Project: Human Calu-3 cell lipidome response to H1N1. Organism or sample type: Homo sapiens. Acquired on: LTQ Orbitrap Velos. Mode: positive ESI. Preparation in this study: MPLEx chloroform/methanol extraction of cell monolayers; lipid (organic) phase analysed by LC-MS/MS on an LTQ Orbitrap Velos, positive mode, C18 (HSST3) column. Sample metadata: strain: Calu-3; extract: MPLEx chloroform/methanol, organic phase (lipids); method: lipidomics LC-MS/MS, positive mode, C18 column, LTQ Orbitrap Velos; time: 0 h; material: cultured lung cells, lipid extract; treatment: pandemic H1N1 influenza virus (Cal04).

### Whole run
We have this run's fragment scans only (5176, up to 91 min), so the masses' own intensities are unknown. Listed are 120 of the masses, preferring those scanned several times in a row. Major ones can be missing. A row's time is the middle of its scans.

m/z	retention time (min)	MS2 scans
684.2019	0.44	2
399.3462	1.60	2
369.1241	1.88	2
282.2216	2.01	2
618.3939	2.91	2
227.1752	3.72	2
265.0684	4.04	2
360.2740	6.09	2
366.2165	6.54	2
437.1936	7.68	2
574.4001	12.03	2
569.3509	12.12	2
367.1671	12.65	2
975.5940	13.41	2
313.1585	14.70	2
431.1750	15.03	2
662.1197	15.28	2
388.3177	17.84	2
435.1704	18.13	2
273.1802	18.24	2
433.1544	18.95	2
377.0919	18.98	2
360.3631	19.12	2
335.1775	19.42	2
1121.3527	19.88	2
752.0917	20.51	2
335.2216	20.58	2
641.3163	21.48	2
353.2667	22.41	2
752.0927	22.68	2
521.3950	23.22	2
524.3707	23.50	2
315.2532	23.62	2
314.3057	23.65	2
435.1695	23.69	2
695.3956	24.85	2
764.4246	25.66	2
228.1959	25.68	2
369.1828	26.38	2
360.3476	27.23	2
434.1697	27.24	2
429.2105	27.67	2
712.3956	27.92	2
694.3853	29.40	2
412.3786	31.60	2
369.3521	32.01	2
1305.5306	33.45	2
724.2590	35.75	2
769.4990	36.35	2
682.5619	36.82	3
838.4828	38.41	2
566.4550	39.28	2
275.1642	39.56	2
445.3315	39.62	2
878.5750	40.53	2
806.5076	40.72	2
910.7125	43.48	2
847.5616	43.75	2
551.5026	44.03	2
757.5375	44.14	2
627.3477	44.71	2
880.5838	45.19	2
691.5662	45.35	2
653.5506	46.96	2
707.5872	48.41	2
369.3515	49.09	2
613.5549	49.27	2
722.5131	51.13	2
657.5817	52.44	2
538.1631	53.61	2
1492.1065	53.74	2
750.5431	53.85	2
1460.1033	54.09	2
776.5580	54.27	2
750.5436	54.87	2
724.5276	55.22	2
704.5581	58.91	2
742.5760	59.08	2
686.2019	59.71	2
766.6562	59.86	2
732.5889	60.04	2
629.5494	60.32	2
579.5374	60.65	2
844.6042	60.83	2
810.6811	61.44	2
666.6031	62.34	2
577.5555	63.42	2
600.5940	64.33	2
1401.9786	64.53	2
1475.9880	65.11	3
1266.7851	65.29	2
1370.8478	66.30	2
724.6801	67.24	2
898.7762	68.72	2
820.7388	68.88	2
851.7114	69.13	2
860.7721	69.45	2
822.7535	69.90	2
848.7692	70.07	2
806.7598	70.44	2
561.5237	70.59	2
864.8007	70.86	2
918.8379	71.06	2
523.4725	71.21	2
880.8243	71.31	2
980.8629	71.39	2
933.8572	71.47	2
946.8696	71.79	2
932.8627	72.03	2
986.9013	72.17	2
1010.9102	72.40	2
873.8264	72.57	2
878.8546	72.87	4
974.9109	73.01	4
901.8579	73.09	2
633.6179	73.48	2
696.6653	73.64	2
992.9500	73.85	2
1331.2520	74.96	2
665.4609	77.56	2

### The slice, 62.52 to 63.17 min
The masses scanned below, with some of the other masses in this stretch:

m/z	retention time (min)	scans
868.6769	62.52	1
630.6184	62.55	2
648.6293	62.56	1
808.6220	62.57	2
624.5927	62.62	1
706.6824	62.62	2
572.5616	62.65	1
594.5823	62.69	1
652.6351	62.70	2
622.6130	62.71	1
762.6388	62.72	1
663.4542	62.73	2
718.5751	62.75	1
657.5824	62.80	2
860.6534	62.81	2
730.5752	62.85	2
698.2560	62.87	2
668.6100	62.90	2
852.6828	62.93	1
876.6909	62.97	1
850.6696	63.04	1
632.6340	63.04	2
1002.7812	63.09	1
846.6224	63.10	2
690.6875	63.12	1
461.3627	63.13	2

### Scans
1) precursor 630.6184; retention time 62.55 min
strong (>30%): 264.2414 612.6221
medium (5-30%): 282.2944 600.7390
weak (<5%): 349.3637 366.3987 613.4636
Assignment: Ion formula probably C42H80NO2+. This scan alone may not settle the call. Much of the strong signal is not assigned to this ion.

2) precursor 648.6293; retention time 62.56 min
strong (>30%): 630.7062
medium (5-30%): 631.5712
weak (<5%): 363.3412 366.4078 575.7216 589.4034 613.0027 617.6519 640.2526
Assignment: Ion formula C42H82NO3+; adduct and structure open. This scan alone may not settle the call. Much of the strong signal is not assigned to this ion.

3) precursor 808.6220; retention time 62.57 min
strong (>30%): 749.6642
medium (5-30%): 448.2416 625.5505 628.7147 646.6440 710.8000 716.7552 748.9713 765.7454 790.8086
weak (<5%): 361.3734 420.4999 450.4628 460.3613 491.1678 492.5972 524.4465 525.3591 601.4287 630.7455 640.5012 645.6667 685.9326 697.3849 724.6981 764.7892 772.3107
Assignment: Ion formula probably C47H87NO7P+. This scan alone may not settle the call. Much of the strong signal is not assigned to this ion.

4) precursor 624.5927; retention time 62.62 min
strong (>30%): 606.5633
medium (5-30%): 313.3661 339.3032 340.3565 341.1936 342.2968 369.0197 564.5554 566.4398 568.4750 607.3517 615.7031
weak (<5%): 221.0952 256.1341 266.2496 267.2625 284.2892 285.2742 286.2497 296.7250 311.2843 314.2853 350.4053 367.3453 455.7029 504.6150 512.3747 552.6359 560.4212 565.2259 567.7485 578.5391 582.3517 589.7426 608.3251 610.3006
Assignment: Ion formula probably C39H78NO4+.

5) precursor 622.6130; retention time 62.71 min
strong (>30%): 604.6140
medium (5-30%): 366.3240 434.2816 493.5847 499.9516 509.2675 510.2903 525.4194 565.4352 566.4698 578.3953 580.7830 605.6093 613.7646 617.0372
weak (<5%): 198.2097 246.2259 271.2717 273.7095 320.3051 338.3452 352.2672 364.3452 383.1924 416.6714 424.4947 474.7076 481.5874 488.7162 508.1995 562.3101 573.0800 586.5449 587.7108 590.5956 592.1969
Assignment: Ion formula probably C40H80NO3+.

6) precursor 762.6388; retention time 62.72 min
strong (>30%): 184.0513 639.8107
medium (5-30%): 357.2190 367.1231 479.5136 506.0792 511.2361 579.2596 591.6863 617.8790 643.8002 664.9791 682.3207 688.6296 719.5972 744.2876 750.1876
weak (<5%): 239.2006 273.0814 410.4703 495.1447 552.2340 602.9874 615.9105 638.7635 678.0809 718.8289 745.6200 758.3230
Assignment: A weak lead: PC O-35:0, C43H88NO7P, [M+H]+. (p = 0.56).
Peak assignments:
- 719.5972 C41H84O7P+ (C2H5N lost)
- 410.4703 C28H60N+
- 357.2190 C19H34O4P+
- 239.2006 C15H27O2+

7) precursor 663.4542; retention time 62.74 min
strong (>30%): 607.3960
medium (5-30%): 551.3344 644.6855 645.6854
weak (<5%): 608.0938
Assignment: Ion formula probably C42H64O4P+.

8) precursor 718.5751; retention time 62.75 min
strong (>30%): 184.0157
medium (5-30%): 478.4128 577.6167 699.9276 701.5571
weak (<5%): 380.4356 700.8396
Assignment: Ion formula probably C40H81NO7P+. This scan alone may not settle the call. (p = 0.68).
Peak assignments:
- 184.0157 C7H7NO3P+

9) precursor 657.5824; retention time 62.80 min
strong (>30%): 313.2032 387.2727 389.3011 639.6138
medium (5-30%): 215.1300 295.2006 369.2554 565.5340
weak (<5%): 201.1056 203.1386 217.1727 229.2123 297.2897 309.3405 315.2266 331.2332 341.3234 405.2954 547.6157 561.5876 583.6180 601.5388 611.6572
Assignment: Ion formula C43H77O4+; adduct and structure open. This scan alone may not settle the call. Much of the strong signal is not assigned to this ion.

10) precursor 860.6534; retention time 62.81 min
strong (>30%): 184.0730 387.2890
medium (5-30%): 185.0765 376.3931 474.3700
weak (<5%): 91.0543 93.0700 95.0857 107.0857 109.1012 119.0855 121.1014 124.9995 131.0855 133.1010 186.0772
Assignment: Ion formula probably C51H91NO7P+. (p = 0.75). Likely class: Glycerophospholipids.
Peak assignments:
- 474.3700 C26H53NO4P+
- 387.2890 C25H39O3+
- 376.3931 C26H50N+
- 184.0730 C5H15NO4P+

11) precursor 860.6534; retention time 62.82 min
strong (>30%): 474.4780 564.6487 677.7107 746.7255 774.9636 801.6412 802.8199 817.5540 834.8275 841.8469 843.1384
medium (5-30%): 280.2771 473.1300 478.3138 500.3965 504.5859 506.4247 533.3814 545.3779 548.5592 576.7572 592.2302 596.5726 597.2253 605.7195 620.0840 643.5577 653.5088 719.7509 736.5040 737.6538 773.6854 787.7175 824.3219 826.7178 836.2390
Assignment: A weak lead: PE 46:5, C51H92NO8P, [M+H-H2O]+.

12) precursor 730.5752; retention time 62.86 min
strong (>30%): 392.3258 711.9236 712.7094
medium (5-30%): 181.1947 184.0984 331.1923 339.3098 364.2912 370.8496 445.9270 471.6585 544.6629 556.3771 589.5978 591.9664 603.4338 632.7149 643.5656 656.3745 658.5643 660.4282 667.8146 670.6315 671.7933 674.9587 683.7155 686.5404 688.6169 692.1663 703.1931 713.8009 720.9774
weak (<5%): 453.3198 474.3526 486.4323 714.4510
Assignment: Ion formula C41H81NO7P+; adduct and structure open. This scan alone may not settle the call.

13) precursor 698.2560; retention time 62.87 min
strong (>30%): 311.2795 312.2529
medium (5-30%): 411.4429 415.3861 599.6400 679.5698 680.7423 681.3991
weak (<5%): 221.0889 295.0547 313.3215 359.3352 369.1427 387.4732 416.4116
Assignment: Likely siloxane background ion. This scan alone may not settle the call. (p = 0.93)

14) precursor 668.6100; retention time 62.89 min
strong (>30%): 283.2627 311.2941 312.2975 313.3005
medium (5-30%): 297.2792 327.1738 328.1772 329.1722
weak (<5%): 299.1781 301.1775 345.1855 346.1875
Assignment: Ion formula probably C41H80NO5+.

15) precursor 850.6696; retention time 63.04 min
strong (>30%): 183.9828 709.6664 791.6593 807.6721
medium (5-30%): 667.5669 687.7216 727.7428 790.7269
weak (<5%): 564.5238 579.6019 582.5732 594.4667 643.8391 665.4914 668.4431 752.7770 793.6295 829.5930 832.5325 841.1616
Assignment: Ion formula probably C50H93NO7P+.

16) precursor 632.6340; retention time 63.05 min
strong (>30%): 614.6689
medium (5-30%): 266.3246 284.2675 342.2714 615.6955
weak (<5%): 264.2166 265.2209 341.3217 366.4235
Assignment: Ion formula C42H82NO2+; adduct and structure open. This scan alone may not settle the call. Much of the strong signal is not assigned to this ion.

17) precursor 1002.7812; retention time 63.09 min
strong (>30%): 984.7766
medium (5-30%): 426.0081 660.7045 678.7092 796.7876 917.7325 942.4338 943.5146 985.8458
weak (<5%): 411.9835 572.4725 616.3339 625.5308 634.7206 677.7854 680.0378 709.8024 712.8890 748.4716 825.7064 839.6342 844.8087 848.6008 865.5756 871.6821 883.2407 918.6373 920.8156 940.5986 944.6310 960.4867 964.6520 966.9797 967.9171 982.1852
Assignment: Ion formula probably C56H108NO13+.

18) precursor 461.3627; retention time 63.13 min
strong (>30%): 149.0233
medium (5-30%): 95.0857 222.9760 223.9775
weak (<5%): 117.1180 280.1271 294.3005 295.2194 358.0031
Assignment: C29H49O4+; most likely C29H48O4 as [M+H]+. No structure assigned. (p = 0.84). Likely class: Benzene and substituted derivatives.
Candidates for C29H48O4 [M+H]+, with the chance of each:
- 1-O-decyl 2-O-undecyl benzene-1,2-dicarboxylate, CCCCCCCCCCCOC(=O)c1ccccc1C(=O)OCCCCCCCCCC (15%)
- 2-henicosoxycarbonylbenzoic acid, CCCCCCCCCCCCCCCCCCCCCOC(=O)c1ccccc1C(=O)O (5%)
- 1-O-octyl 2-O-tridecyl benzene-1,2-dicarboxylate, CCCCCCCCCCCCCOC(=O)c1ccccc1C(=O)OCCCCCCCC (4%)
- none of these (76%)
Peak assignments:
- 149.0233 C8H5O3+
- 95.0857 C7H11+

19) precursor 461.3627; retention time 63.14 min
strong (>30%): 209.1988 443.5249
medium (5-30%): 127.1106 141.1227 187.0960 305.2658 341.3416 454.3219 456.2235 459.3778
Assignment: Ion formula C29H49O4+; adduct and structure open. This scan alone may not settle the call.

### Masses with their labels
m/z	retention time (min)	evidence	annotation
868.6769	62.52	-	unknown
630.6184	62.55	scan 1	tentatively C42H80NO2+ (the spectrum may be mixed)
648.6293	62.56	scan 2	probably C42H82NO3+ (the spectrum may be mixed)
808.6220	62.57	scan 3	tentatively C47H87NO7P+ (the spectrum may be mixed)
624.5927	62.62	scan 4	tentatively C39H78NO4+
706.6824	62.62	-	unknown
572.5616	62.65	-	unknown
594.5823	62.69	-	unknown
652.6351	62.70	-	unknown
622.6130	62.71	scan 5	tentatively C40H80NO3+
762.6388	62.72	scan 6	tentatively PC O-35:0, C43H88NO7P [M+H]+
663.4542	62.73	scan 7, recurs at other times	tentatively C42H64O4P+ (perhaps background, or a peak's tail)
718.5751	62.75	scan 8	tentatively C40H81NO7P+
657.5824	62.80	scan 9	probably C43H77O4+ (the spectrum may be mixed)
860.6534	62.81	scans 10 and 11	tentatively PE 46:5, C51H92NO8P [M+H-H2O]+
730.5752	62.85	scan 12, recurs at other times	probably C41H81NO7P+ (perhaps background, or a peak's tail)
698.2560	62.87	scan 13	probably a siloxane background ion
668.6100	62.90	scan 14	perhaps an isotope peak of C41H80NO5+
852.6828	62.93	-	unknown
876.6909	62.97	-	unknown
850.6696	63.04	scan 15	tentatively C50H93NO7P+
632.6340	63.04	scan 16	probably C42H82NO2+ (the spectrum may be mixed)
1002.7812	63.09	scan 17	tentatively C56H108NO13+
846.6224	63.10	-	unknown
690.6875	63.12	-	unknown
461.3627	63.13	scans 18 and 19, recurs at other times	probably C29H48O4 [M+H]+ (perhaps background, or a peak's tail)